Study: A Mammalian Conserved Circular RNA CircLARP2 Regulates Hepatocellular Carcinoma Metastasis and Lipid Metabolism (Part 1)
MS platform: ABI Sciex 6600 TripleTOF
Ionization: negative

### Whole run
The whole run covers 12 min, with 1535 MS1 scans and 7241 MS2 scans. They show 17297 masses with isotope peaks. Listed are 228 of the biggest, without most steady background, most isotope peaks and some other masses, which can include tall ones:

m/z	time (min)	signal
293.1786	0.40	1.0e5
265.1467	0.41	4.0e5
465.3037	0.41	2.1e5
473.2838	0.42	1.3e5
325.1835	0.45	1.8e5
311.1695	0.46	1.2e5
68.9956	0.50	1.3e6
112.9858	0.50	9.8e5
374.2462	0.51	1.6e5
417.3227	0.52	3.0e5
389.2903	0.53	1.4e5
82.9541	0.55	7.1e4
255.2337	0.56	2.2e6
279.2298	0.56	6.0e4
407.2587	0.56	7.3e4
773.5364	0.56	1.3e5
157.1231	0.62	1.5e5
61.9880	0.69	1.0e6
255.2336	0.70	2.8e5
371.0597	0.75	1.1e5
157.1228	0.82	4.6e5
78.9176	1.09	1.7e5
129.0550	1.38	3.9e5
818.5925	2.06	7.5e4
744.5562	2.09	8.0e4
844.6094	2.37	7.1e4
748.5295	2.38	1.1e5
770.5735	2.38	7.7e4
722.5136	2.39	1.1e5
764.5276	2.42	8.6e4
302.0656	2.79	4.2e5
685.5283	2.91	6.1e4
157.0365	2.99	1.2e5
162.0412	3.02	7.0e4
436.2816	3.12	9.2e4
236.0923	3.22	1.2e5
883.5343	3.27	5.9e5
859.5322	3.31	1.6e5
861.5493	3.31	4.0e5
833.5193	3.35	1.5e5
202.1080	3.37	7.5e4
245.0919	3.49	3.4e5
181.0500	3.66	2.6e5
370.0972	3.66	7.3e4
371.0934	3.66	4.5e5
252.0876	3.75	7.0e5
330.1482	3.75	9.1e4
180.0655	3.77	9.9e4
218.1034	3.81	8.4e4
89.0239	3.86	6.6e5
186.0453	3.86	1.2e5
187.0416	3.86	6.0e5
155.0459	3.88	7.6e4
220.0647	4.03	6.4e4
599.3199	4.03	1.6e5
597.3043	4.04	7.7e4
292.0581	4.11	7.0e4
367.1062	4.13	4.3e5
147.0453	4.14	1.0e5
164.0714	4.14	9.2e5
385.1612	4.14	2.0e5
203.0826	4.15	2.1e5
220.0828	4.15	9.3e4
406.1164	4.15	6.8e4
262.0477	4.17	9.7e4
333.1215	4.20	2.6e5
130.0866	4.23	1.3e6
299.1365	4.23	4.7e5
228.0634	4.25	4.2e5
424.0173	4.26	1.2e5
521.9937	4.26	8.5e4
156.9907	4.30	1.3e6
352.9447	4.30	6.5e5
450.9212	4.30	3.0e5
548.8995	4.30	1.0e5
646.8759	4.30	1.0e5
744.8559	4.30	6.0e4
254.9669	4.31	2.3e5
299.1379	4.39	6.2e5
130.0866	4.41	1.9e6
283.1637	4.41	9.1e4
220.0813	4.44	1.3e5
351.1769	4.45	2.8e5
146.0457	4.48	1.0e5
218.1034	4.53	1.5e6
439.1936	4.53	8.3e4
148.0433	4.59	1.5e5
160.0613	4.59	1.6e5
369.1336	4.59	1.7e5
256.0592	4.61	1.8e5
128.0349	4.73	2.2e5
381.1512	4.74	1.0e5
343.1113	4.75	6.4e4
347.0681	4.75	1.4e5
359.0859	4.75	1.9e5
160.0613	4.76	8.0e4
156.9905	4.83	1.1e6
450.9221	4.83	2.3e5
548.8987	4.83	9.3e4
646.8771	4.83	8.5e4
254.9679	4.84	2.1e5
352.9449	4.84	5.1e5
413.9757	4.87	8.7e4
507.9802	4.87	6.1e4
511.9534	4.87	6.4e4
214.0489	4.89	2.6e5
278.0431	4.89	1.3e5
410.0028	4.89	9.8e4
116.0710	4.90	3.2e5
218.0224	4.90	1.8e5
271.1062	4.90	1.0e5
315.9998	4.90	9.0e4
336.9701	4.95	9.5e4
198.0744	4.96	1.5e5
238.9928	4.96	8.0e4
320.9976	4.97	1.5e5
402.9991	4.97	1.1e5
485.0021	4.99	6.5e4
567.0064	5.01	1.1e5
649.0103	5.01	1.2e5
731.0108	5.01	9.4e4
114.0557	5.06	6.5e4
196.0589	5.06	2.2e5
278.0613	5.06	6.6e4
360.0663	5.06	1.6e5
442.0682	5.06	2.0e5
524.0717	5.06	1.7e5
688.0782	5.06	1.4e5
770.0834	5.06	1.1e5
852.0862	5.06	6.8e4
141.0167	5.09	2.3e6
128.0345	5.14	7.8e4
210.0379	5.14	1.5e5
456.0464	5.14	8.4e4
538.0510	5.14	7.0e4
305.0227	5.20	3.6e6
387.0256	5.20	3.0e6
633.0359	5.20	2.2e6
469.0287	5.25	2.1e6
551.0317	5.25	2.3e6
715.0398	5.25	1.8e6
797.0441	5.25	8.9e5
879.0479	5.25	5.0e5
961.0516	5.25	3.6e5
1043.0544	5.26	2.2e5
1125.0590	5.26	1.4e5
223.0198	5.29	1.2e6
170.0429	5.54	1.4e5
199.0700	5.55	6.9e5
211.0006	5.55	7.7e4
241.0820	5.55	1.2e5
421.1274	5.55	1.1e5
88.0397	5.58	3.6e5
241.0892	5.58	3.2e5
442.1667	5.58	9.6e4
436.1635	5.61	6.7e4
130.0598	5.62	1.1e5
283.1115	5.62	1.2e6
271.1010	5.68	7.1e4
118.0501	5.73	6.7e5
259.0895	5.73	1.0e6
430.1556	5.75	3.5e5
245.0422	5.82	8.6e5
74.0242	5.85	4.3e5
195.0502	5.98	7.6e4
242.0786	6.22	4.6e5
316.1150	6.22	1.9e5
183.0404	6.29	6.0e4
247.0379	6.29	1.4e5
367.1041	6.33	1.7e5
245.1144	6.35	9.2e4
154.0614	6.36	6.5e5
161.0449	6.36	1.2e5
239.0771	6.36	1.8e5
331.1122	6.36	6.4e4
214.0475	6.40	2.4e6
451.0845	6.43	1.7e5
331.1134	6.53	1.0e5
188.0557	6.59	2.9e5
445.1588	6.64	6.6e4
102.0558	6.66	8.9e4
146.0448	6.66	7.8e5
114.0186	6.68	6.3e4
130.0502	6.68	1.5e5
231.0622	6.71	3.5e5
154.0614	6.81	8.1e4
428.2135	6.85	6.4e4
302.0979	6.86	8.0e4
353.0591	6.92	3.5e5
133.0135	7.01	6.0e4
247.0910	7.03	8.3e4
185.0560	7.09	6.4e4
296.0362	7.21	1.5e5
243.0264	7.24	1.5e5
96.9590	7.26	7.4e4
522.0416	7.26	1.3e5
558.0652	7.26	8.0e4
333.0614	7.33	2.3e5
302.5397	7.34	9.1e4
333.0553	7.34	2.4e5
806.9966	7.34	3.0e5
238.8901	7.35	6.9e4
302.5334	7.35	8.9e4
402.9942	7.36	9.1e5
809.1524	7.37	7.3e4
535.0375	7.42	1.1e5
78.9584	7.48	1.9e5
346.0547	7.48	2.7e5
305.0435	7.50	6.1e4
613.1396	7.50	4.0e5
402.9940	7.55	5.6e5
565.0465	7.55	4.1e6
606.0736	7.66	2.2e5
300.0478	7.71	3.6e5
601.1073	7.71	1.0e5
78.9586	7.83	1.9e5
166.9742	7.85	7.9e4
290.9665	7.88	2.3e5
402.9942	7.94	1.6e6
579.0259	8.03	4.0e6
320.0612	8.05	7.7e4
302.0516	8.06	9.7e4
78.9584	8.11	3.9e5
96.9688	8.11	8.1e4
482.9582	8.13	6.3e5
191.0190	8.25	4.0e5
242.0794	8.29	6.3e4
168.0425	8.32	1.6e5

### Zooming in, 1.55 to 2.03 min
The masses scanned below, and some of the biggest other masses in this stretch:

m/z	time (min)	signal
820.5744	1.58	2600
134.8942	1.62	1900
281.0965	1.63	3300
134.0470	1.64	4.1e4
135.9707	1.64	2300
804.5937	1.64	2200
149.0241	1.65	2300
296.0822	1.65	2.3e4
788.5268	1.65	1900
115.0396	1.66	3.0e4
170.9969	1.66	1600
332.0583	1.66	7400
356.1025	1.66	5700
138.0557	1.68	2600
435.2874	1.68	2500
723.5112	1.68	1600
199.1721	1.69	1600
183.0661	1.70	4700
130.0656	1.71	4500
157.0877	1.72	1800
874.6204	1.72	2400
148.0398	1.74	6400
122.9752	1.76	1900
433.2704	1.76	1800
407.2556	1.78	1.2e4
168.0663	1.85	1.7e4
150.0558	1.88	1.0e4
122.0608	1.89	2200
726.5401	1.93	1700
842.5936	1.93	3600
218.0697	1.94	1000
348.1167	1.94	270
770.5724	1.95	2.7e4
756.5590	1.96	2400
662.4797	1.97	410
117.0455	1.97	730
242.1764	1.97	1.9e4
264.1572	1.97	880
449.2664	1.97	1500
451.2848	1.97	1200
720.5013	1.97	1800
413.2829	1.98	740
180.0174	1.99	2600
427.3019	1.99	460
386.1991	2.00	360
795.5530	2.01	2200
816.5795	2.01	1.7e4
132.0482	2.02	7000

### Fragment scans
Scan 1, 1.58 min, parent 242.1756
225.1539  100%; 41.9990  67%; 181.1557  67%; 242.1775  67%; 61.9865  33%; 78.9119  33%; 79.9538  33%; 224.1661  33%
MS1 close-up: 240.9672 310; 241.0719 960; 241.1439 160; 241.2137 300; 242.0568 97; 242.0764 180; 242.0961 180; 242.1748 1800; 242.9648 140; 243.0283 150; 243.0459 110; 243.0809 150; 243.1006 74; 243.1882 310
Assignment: Composition C13H24NO3-; not identified further. Some main peaks are unassigned, so the spectrum may be mixed.

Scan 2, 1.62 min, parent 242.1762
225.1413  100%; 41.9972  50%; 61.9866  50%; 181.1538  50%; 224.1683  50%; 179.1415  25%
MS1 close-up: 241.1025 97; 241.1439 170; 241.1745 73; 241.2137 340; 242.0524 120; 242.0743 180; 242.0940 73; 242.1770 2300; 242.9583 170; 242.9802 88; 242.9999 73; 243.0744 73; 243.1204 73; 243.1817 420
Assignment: Composition C13H24NO3-; not identified further. This scan alone may not settle the call. Some main peaks are unassigned, so the spectrum may be mixed.

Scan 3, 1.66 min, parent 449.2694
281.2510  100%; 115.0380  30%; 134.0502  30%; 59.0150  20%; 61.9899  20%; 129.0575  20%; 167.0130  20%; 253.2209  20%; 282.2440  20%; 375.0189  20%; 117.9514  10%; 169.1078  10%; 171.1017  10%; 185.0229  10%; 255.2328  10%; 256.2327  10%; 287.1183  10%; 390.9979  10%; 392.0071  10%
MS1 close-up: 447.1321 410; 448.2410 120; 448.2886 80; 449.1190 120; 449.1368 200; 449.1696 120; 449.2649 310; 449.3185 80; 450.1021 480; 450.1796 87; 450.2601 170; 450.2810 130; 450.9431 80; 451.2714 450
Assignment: Best ion formula, uncertain: C22H42O7P-. This scan alone may not settle the call.

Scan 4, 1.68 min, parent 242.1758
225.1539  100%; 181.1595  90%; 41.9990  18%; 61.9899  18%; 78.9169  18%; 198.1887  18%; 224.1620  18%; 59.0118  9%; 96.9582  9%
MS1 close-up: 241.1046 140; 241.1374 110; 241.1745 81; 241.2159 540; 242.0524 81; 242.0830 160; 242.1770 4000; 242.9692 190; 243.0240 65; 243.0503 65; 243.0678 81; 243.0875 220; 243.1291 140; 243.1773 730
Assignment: Composition C13H24NO3-; not identified further. This scan alone may not settle the call.

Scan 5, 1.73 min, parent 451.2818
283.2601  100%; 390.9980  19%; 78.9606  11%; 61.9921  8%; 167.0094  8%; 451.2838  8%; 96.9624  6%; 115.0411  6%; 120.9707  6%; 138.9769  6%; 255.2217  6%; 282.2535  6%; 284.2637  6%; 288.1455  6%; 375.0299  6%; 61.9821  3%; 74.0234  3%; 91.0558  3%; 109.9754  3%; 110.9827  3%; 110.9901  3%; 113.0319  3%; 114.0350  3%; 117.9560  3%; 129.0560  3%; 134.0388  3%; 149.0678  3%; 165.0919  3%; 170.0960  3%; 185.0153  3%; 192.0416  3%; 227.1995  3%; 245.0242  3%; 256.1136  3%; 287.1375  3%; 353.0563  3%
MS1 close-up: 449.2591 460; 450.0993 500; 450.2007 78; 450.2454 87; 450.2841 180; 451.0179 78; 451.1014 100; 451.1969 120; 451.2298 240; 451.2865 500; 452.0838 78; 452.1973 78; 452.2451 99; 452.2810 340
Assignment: Composition C22H44O7P-; not identified further.

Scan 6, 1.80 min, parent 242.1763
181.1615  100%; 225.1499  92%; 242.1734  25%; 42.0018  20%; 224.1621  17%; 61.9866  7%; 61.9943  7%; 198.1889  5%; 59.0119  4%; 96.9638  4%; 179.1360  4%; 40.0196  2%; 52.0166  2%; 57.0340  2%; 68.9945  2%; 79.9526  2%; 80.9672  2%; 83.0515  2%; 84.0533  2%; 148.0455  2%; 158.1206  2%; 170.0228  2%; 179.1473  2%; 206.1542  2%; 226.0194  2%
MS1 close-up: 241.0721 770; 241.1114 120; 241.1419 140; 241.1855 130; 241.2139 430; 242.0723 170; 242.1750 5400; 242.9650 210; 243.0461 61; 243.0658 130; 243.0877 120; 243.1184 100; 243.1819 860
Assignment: Composition C13H24NO3-; not identified further. This scan alone may not settle the call.

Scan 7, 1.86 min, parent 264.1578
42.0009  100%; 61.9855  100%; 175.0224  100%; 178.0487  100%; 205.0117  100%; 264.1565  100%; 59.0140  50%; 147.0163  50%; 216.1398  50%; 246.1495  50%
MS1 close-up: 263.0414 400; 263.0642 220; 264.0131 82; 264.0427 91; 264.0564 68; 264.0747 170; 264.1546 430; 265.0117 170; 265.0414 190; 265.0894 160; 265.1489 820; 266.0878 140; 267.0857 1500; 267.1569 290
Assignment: Best ion formula, uncertain: C13H23NNaO3-. Another ion of the same compound would help confirm this. Some main peaks are unassigned, so the spectrum may be mixed.

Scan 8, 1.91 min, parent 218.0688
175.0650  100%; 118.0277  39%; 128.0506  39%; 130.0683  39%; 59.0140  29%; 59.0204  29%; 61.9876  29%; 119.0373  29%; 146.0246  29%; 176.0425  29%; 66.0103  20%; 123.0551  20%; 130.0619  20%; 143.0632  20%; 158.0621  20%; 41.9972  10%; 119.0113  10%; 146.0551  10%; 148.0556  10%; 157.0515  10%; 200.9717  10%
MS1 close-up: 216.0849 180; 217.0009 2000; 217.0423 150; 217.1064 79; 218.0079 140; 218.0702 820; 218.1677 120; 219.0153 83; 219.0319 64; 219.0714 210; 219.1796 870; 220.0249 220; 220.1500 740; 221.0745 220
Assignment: Best ion formula, uncertain: C9H8N5O2-. This scan alone may not settle the call. Some main peaks are unassigned, so the spectrum may be mixed.

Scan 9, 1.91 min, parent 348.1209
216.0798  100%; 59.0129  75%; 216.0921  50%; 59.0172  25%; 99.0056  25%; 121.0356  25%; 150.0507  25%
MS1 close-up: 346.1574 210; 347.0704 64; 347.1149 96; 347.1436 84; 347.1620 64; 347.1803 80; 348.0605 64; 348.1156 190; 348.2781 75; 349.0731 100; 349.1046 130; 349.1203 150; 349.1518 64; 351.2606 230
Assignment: Best ion formula, uncertain: C16H18N3O6-. This scan alone may not settle the call. Confidence 0.80.
Annotated peaks:
- 59.0129: C2H3O2-
- 150.0507: C3H8N3O4- (C13H10O2 lost)

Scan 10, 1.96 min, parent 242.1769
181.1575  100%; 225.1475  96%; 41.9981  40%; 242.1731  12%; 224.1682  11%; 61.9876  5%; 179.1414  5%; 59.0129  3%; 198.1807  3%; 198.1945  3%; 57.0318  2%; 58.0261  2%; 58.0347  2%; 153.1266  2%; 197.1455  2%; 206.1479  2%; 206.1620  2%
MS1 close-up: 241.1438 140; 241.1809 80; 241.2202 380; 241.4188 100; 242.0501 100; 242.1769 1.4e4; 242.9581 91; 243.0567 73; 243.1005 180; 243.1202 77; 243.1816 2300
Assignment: Best ion formula, uncertain: C13H24NO3-. This spectrum alone may not be enough to confirm it. Confidence 0.63.
Possible structures for C13H25NO3 [M-H]- (probability):
- 13-amino-13-oxotridecanoic acid, NC(=O)CCCCCCCCCCCC(=O)O (in silico) 10%
- none of these 90%
Annotated peaks:
- 41.9981: CNO-
- 225.1475: C13H21O3- (NH3 lost)
- 242.1731: C13H24NO3- precursor

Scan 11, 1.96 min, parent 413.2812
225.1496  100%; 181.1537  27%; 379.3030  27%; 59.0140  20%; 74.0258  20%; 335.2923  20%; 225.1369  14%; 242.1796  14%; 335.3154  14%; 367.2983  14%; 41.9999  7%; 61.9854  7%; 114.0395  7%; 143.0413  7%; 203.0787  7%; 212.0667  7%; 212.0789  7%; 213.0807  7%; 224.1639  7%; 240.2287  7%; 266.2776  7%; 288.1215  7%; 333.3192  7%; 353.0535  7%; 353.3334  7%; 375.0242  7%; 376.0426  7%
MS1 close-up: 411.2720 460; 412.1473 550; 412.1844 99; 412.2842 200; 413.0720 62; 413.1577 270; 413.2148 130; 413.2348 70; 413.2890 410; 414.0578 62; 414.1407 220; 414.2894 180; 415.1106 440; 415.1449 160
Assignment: Small ions: 74.0258 C2H4NO2-, 59.0140 C2H3O2-. Commonly read as 74.0258 (glycinate), though other structures fit. Ranked ion formulas (unconfirmed): C25H37N2O3- 0.14.

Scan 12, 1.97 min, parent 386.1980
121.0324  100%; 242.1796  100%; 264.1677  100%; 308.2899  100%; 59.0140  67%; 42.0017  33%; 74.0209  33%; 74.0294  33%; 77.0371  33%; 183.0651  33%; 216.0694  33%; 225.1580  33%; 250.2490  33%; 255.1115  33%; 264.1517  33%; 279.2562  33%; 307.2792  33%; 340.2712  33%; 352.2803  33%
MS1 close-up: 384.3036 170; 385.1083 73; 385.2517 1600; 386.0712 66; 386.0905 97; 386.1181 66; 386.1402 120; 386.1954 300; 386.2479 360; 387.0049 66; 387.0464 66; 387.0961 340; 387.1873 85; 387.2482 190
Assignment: Best ion formula, uncertain: C22H28NO5-. Some main peaks are unassigned, so the spectrum may be mixed. The spectrum may be mixed.

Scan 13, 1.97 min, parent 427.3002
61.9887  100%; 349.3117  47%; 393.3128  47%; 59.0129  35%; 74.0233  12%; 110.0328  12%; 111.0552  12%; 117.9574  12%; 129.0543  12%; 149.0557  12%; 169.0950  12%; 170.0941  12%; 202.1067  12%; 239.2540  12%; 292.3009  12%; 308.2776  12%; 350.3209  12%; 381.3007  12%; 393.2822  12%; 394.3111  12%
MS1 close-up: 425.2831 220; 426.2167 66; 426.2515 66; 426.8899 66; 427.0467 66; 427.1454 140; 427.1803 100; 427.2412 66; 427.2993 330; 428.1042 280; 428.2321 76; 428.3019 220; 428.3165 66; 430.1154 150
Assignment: Mass differences fit H2S to 393.3128. Small ions: 74.0233 C2H4NO2-, 59.0129 C2H3O2-. The spectrum may be mixed.

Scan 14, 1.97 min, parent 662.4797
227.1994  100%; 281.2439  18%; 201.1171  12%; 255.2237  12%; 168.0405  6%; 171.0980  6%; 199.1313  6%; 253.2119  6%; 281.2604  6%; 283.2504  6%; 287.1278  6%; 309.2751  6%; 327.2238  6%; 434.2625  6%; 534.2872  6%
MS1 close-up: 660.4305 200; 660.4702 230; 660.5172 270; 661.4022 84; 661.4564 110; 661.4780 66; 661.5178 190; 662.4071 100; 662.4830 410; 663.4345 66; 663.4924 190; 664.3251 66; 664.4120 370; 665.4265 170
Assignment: Best ion formula, uncertain: C35H69NO8P-.

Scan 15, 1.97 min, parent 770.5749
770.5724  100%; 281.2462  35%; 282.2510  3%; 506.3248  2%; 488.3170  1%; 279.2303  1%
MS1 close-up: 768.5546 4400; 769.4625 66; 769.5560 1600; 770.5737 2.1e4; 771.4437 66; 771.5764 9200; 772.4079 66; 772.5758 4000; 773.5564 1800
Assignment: Ion C43H81NO8P-, likely [M-H]- of C43H82NO8P; structure open. Confidence 0.99. Likely class: Glycerophospholipids.
Annotated peaks:
- 281.2462: C18H33O2-
- 506.3248: C25H49NO7P-
- 770.5724: C43H81NO8P- precursor

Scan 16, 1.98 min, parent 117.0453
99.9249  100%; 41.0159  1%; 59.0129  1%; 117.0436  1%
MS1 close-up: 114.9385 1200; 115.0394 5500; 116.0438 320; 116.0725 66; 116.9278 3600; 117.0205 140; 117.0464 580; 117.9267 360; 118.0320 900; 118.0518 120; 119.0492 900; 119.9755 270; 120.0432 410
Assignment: Best ion formula, uncertain: C7H5N2-. Some main peaks are unassigned, so the spectrum may be mixed. The spectrum may be mixed.

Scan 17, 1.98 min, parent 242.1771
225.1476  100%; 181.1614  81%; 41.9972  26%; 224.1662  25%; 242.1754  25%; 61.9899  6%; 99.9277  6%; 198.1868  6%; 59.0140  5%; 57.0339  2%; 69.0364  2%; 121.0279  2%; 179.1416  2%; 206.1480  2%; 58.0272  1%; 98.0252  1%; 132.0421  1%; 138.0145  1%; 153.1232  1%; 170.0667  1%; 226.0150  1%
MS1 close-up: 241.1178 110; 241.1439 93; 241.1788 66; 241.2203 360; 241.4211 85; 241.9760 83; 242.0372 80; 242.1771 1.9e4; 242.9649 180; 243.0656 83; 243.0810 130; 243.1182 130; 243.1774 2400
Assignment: Ion C13H24NO3-, likely [M-H]- of C13H25NO3; structure open. Confidence 0.98. Likely class: Fatty Acyls.
Possible structures for C13H25NO3 [M-H]- (probability):
- 13-amino-13-oxotridecanoic acid, NC(=O)CCCCCCCCCCCC(=O)O (in silico) 17%
- none of these 83%
Annotated peaks:
- 41.9972: CNO-
- 59.0140: C2H3O2- (C11H21NO lost)
- 198.1868: C12H24NO- (CO2 lost)
- 224.1662: C13H22NO2- (H2O lost)
- 225.1476: C13H21O3- (NH3 lost)
- 242.1754: C13H24NO3- precursor

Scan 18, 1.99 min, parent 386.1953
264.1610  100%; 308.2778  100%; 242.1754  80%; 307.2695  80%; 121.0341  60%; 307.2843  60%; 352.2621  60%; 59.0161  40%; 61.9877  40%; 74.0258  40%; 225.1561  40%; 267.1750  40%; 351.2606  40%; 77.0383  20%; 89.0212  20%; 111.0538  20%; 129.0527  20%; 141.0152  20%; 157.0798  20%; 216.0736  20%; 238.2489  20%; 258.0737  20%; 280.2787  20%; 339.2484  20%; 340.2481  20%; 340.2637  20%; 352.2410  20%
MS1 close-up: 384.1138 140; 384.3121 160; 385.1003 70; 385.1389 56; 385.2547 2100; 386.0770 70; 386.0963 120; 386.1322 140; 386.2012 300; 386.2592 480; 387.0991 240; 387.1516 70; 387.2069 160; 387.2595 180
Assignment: Best ion formula, uncertain: C22H28NO5-. This scan alone may not settle the call. Some main peaks are unassigned, so the spectrum may be mixed.

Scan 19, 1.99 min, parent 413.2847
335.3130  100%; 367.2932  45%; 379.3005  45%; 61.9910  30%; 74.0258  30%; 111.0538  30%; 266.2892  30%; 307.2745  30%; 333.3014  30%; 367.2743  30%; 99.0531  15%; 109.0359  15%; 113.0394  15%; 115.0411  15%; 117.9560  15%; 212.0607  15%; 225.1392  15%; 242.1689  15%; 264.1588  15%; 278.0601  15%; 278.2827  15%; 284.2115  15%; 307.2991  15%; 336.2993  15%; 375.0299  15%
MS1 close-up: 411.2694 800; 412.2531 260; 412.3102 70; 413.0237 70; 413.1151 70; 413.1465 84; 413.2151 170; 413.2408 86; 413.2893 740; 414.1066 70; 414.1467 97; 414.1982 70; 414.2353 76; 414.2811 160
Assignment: Small ions: 113.0394 C9H5-, 74.0258 C2H4NO2-. Commonly read as 74.0258 (glycinate), though other structures fit.

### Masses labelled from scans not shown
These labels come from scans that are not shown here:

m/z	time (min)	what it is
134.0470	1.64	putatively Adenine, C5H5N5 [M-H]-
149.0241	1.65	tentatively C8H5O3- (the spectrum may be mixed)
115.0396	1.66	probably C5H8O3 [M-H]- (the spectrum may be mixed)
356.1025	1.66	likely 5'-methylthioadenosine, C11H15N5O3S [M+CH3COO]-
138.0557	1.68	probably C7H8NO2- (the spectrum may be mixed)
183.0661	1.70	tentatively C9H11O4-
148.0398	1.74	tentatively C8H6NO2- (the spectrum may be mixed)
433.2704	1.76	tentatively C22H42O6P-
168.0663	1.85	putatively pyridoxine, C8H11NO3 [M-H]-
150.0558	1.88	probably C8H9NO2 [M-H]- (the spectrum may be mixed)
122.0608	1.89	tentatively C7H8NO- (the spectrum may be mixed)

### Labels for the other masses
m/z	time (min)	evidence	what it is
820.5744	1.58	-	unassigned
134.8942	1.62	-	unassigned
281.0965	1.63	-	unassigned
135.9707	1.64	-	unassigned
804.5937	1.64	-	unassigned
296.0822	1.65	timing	probably [M-H]- of the molecule that gives 356.1025 (likely 5'-methylthioadenosine)
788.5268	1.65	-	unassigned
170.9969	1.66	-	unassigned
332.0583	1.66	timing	probably [M+Cl]- of the molecule that gives 356.1025 (likely 5'-methylthioadenosine)
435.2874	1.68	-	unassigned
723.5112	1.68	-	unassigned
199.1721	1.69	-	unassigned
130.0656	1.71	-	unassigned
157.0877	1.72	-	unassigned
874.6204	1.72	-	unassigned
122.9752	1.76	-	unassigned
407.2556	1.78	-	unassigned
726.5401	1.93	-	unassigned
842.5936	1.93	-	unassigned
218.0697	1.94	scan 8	tentatively C9H8N5O2- (the spectrum may be mixed)
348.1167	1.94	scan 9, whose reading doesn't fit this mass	unassigned
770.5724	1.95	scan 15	probably C43H82NO8P [M-H]-
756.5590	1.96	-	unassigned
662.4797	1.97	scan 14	tentatively C35H69NO8P-
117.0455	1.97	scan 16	tentatively C7H5N2- (the spectrum may be mixed)
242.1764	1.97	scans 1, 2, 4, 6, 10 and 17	probably C13H25NO3 [M-H]-
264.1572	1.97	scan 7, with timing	probably [M+Na-2H]- of the molecule that gives 242.1764 (C13H25NO3)
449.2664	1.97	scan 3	tentatively C22H42O7P-
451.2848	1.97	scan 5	probably C22H44O7P-
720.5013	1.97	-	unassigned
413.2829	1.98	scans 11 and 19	unassigned
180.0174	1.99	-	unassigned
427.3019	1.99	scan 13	unassigned
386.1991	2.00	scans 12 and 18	tentatively C22H28NO5- (the spectrum may be mixed)
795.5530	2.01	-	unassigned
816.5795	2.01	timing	probably [M+HCOO]- of the molecule that gives 770.5724 (C43H82NO8P)
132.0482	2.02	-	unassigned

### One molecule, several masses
- At 1.66 min, 3 masses probably come from one molecule, likely 5'-methylthioadenosine (C11H15N5O3S): 356.1025 [M+CH3COO]-, 296.0822 [M-H]- and 332.0583 [M+Cl]-.
- At 1.95 min, 2 masses probably come from one molecule, C43H82NO8P: 770.5724 [M-H]- and 816.5795 [M+HCOO]-.
- At 1.97 min, 2 masses probably come from one molecule, C13H25NO3: 242.1764 [M-H]- and 264.1572 [M+Na-2H]-.